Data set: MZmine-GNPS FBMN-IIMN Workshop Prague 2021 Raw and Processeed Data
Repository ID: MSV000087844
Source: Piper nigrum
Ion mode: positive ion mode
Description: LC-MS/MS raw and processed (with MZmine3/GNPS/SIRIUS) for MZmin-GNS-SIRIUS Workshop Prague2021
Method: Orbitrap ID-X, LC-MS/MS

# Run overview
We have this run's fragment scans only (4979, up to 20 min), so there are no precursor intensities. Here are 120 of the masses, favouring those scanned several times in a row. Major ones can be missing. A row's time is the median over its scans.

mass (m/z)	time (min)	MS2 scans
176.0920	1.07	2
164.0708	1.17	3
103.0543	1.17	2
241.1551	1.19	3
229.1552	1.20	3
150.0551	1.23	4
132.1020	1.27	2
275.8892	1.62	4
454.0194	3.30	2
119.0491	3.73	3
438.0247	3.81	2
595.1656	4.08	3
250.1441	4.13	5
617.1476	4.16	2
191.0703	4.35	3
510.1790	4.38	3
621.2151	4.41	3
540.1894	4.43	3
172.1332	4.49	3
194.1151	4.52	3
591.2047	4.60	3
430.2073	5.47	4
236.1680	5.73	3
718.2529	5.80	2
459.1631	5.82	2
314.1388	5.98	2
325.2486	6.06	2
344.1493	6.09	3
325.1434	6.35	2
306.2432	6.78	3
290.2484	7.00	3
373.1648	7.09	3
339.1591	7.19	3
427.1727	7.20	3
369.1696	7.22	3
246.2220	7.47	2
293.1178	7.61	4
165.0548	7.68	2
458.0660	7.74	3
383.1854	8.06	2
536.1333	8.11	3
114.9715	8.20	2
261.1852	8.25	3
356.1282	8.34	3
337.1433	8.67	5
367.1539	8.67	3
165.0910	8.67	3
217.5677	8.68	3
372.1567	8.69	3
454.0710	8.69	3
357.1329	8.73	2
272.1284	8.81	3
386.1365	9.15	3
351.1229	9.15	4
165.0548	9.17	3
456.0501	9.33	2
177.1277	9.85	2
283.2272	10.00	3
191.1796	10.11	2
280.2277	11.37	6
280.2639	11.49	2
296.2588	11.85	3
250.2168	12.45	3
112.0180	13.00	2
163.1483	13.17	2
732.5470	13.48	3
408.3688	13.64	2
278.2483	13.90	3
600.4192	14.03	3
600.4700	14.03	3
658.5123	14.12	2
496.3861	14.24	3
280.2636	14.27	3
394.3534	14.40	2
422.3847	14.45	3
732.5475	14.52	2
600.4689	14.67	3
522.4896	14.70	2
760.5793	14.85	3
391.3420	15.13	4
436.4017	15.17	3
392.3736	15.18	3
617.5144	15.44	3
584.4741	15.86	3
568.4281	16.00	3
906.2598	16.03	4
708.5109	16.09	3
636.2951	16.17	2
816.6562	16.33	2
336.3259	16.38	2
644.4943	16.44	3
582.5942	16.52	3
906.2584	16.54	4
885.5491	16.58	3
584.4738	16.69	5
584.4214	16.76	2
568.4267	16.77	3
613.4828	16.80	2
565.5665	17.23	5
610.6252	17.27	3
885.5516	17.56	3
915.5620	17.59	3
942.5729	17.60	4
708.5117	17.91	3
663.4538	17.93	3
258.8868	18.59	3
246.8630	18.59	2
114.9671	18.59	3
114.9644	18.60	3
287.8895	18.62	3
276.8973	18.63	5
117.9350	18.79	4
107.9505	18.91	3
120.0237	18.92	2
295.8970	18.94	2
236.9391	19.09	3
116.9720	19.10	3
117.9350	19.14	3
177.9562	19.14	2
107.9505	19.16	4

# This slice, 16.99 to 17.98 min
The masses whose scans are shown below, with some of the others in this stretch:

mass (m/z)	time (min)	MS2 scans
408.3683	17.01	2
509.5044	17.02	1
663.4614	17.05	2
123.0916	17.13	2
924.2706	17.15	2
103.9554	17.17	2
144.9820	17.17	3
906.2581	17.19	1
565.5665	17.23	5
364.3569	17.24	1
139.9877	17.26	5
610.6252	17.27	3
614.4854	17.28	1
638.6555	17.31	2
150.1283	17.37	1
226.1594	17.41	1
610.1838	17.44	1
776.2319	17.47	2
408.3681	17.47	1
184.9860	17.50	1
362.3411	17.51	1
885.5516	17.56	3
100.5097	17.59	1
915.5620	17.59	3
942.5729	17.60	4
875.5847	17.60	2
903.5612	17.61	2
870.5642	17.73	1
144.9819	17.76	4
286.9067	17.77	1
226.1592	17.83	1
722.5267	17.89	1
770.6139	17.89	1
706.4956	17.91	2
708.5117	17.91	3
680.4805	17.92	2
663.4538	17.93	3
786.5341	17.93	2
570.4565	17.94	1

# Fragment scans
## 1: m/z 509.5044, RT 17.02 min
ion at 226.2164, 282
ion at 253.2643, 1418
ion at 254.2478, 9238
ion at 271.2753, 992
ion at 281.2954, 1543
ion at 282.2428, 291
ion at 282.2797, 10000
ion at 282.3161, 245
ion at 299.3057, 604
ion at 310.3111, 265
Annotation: C32H65N2O2+; most likely C32H64N2O2 as [M+H]+. No structure assigned.

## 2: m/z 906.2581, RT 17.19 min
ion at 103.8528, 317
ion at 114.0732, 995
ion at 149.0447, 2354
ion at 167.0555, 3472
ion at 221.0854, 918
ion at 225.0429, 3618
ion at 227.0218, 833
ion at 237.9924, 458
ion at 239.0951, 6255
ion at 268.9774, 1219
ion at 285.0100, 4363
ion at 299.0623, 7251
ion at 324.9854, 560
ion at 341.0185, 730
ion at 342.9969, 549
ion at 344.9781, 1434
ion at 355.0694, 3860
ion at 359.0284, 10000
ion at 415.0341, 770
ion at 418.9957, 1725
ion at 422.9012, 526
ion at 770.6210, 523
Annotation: Likely siloxane background ion.

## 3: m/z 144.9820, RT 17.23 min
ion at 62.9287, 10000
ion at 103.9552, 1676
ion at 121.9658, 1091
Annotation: Likely inorganic or metal-containing ion.

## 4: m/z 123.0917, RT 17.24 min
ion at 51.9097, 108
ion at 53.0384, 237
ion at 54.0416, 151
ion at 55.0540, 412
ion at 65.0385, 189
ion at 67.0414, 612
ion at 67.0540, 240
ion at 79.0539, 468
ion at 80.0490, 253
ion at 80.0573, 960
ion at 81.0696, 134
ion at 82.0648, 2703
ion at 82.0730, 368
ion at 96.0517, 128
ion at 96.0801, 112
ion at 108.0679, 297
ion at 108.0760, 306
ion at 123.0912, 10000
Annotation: Low-mass fragments fit 82.0648 C5H8N+, 80.0490 C5H6N+, 79.0539 C6H7+, 67.0540 C5H7+, 65.0385 C5H5+, 55.0540 C4H7+, 53.0384 C4H5+.

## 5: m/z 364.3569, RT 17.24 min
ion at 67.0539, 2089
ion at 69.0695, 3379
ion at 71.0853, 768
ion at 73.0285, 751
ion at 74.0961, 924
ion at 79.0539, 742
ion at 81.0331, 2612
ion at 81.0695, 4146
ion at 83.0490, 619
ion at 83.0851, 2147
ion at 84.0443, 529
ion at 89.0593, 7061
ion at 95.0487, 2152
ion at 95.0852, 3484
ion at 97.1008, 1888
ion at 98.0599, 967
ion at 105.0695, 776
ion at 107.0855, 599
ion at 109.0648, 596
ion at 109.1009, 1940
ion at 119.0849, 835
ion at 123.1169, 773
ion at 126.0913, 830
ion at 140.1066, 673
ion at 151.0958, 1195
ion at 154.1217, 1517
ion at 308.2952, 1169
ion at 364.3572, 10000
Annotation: Ion formula probably C24H46NO+.
Annotated peaks:
  67.0539: C5H7+
  69.0695: C5H9+
  71.0853: C5H11+
  74.0961: C4H12N+
  79.0539: C6H7+
  81.0331: C5H5O+
  81.0695: C6H9+
  83.0490: C5H7O+
  83.0851: C6H11+
  84.0443: C4H6NO+
  95.0487: C6H7O+
  95.0852: C7H11+
  97.1008: C7H13+
  98.0599: C5H8NO+
  105.0695: C8H9+
  107.0855: C8H11+
  109.0648: C7H9O+
  109.1009: C8H13+
  119.0849: C9H11+
  123.1169: C9H15+
  126.0913: C7H12NO+
  140.1066: C8H14NO+
  154.1217: C9H16NO+
  364.3572: C24H46NO+ (precursor)

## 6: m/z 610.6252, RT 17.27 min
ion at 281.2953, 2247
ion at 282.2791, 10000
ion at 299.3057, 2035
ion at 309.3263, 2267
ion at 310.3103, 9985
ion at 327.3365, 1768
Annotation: Likely siloxane background ion. This scan alone may not settle the call.

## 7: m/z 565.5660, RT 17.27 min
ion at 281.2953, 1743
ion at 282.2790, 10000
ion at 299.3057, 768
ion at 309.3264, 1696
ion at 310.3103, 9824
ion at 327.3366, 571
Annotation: Likely N-[2-(hexadecanoylamino)ethyl]octadecanamide, CCCCCCCCCCCCCCCCCC(=O)NCCNC(=O)CCCCCCCCCCCCCCC or a close isomer (C36H72N2O2, [M+H]+). Likely class: Fatty Acyls.
Annotated peaks:
  281.2953: C18H37N2+
  282.2790: C18H36NO+
  299.3057: C18H39N2O+
  309.3264: C20H41N2+
  310.3103: C20H40NO+
  327.3366: C20H43N2O+

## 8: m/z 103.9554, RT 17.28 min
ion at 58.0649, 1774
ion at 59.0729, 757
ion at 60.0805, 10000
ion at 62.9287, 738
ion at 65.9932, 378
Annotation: Not annotated.

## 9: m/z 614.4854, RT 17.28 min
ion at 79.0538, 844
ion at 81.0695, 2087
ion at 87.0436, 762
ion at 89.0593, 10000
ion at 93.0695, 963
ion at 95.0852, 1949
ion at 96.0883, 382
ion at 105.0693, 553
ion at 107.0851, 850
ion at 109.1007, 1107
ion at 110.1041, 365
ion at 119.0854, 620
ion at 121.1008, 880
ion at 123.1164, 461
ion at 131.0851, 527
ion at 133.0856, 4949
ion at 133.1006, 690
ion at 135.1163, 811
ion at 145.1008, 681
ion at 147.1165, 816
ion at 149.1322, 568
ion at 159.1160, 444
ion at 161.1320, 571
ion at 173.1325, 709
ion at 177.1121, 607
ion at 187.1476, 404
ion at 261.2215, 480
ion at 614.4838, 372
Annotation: Ion formula probably C39H65O5+.

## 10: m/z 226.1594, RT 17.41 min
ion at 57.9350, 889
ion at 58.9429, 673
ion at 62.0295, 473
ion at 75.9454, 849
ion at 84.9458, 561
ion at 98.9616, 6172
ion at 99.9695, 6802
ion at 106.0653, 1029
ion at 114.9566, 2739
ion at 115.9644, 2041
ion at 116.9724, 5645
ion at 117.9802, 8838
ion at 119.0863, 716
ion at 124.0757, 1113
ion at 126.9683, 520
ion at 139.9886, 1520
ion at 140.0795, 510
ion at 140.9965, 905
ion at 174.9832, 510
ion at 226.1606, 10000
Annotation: Low-mass fragments fit 106.0653 C7H8N+.

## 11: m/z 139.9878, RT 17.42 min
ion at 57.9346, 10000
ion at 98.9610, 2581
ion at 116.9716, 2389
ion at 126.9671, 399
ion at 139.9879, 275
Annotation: Likely inorganic or metal-containing ion.

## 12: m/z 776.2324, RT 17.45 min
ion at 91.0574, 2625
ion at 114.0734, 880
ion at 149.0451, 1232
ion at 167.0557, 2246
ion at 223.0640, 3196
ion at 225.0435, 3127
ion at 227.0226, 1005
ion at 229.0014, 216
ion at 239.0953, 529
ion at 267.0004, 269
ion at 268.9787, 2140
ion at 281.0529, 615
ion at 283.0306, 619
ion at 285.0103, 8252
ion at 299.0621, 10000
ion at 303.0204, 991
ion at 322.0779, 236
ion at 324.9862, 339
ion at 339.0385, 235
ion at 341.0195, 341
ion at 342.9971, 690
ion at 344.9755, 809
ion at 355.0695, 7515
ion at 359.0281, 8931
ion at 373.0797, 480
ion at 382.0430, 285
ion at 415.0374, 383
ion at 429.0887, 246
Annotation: Likely siloxane background ion.

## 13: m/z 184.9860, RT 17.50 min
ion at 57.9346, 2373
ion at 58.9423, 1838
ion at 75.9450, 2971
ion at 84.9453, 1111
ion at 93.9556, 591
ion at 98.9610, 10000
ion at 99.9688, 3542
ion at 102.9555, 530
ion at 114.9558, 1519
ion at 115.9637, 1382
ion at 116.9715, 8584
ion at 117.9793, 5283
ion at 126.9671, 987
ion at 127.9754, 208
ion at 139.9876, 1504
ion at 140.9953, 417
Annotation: Likely inorganic or metal-containing ion.

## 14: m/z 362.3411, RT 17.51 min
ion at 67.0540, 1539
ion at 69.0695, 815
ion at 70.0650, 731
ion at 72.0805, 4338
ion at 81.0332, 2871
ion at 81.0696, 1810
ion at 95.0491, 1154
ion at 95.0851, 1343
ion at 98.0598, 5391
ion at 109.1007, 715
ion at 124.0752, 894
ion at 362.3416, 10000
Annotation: Tentatively the lipid FA 20:2 amide of pyrrolidine (C24H43NO, [M+H]+).
Annotated peaks:
  67.0540: C5H7+
  69.0695: C5H9+
  70.0650: C4H8N+
  72.0805: C4H10N+
  81.0332: C5H5O+
  81.0696: C6H9+
  95.0491: C6H7O+
  95.0851: C7H11+
  98.0598: C5H8NO+
  109.1007: C8H13+
  124.0752: C7H10NO+
  362.3416: C24H44NO+ (precursor)

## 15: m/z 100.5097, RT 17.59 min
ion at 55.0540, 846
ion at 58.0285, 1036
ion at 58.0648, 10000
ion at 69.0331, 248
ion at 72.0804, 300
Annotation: Unassigned.

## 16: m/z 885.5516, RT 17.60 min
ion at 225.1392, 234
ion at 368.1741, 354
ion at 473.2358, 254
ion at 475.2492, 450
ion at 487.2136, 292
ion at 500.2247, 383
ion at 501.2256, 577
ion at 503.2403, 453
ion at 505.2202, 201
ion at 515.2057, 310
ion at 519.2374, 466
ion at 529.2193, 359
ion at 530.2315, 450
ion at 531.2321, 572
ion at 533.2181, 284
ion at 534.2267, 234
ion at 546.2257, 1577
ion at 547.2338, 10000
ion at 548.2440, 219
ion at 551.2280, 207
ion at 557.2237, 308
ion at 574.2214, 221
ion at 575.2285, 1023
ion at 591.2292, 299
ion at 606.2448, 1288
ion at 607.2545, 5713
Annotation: [M+H]+ of C55H72N4O6; a weak lead is Pheophytin-b, C=Cc1c(C)c2cc3nc(c4c5[nH]c(cc6nc(cc1[nH]2)C(C=O)=C6CC)c(C)c5C(=O)C4C(=O)OC)C(CCC(=O)OCC=C(C)CCCC(C)CCCC(C)CCCC(C)C)C3C or something close to it. Likely class: Tetrapyrroles and derivatives.
Candidates for C55H72N4O6 [M+H]+, with the chance of each:
  Pheophytin-b, C=Cc1c(C)c2cc3nc(c4c5[nH]c(cc6nc(cc1[nH]2)C(C=O)=C6CC)c(C)c5C(=O)C4C(=O)OC)C(CCC(=O)OCC=C(C)CCCC(C)CCCC(C)CCCC(C)C)C3C 37%
  other 63%
Annotated peaks:
  503.2403: C31H35O6+
  519.2374: C32H31N4O3+
  530.2315: C35H32NO4+
  546.2257: C35H32NO5+
  606.2448: C35H34N4O6+•
  607.2545: C35H35N4O6+

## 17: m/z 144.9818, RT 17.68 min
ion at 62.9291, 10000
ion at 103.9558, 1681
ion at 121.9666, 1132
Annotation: Likely inorganic or metal-containing ion.

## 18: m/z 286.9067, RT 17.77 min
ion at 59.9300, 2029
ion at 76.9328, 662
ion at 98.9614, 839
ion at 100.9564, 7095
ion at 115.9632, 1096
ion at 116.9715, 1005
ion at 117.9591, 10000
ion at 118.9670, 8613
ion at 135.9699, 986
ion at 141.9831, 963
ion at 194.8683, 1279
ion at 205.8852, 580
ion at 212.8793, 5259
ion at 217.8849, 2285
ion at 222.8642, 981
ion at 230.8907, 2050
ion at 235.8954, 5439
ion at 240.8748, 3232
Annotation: Likely inorganic or metal-containing ion.

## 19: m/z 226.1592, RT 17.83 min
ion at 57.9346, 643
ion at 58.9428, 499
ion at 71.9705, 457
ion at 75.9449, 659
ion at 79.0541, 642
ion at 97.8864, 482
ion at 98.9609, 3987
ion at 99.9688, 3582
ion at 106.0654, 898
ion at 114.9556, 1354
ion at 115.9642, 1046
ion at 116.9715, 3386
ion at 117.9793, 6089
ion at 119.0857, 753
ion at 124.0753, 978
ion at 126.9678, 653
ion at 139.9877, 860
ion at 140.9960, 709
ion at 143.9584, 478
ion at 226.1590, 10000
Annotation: Low-mass fragments fit 119.0857 C9H11+, 106.0654 C7H8N+, 79.0541 C6H7+.

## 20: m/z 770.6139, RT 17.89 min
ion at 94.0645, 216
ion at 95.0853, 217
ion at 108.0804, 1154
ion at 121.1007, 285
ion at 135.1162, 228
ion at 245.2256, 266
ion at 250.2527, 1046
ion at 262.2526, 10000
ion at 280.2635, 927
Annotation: [M+H]+ of HexCer 38:2;O3, C44H83NO9.
Annotated peaks:
  108.0804: C7H10N+
  250.2527: C17H32N+
  262.2526: C18H32N+
  280.2635: C18H34NO+

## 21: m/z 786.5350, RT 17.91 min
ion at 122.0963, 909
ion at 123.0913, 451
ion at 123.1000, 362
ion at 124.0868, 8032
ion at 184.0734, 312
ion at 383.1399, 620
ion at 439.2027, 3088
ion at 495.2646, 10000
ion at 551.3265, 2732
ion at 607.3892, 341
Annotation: Low-mass fragments fit 124.0868 C6H10N3+, 122.0963 C8H12N+.

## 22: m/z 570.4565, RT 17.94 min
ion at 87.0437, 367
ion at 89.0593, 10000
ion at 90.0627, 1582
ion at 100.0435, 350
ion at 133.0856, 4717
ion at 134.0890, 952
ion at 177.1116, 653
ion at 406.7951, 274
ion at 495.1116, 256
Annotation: C29H64NO9+; most likely C29H60O9 as [M+NH4]+. No structure assigned. Likely class: Organooxygen compounds.
Candidates for C29H60O9 [M+NH4]+, with the chance of each:
  CCCCCCCCCCCC(C)OCCOCCOCCOCCOCCOCCOCCOCCO 26%
  CCCCCCCCCCCCCOCCOCCOCCOCCOCCOCCOCCOCCO 14%
  CCCCCCCCCCC(CC)OCCOCCOCCOCCOCCOCCOCCOCCO (in silico) 4%
  CCCCCCC(CCCCCC)OCCOCCOCCOCCOCCOCCOCCOCCO (in silico) 3%
  other 53%
Annotated peaks:
  89.0593: C4H9O2+
  133.0856: C6H13O3+
  177.1116: C8H17O4+

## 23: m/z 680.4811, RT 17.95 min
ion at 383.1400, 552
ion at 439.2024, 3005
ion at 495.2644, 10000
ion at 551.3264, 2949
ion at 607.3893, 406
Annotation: [M+NH4]+ of C42H63O4P; a weak lead is Tris(2,4-di-tert-butylphenyl)phosphate, CC(C)(C)c1ccc(OP(=O)(Oc2ccc(C(C)(C)C)cc2C(C)(C)C)Oc2ccc(C(C)(C)C)cc2C(C)(C)C)c(C(C)(C)C)c1 or something close to it.
Candidates for C42H63O4P [M+NH4]+, with the chance of each:
  Tris(2,4-di-tert-butylphenyl)phosphate, CC(C)(C)c1ccc(OP(=O)(Oc2ccc(C(C)(C)C)cc2C(C)(C)C)Oc2ccc(C(C)(C)C)cc2C(C)(C)C)c(C(C)(C)C)c1 46%
  tris(3,5-ditert-butylphenyl) phosphate, CC(C)(C)c1cc(OP(=O)(Oc2cc(C(C)(C)C)cc(C(C)(C)C)c2)Oc2cc(C(C)(C)C)cc(C(C)(C)C)c2)cc(C(C)(C)C)c1 3%
  other 51%
Annotated peaks:
  383.1400: C22H24O4P+
  439.2024: C26H32O4P+
  495.2644: C30H40O4P+
  551.3264: C34H48O4P+
  607.3893: C38H56O4P+ loss of C4H11N

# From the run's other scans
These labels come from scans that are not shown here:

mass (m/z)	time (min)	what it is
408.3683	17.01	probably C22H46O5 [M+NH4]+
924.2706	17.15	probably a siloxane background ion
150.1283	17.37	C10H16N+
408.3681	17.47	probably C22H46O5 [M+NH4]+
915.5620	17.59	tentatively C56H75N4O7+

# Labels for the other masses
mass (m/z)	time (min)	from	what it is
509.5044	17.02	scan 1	probably C32H64N2O2 [M+H]+
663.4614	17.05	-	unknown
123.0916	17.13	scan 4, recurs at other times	unknown (perhaps background, or a peak's tail)
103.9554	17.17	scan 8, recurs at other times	unknown (perhaps background, or a peak's tail)
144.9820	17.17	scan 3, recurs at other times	probably an inorganic or metal-containing ion (perhaps background, or a peak's tail)
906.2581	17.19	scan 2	probably a siloxane background ion
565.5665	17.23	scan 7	likely N-[2-(hexadecanoylamino)ethyl]octadecanamide or an isomer, C36H72N2O2 [M+H]+, usually a lab contaminant
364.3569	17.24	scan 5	tentatively C24H46NO+
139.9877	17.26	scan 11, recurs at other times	probably an inorganic or metal-containing ion (perhaps background, or a peak's tail)
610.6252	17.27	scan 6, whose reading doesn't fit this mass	unknown
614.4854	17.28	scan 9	perhaps an isotope peak of C39H65O5+
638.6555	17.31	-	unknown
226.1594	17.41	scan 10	unknown
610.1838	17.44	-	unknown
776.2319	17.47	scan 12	probably a siloxane background ion
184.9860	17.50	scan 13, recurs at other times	probably an inorganic or metal-containing ion (perhaps background, or a peak's tail)
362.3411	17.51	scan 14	tentatively FA 20:2 amide of pyrrolidine, C24H43NO [M+H]+
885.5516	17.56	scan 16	tentatively Pheophytin-b or an isomer, C55H72N4O6 [M+H]+
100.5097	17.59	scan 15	unknown
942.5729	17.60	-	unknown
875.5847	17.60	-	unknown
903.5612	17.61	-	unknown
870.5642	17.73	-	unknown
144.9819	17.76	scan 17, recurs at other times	probably an inorganic or metal-containing ion (perhaps background, or a peak's tail)
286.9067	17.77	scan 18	probably an inorganic or metal-containing ion
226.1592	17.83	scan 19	unknown
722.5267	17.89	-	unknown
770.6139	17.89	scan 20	HexCer 38:2;O3, C44H83NO9 [M+H]+
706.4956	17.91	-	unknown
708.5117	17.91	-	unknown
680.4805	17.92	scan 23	tentatively Tris(2,4-di-tert-butylphenyl)phosphate or an isomer, C42H63O4P [M+NH4]+, usually a lab contaminant
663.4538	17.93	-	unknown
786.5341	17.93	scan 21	unknown
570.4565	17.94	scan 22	probably C29H60O9 [M+NH4]+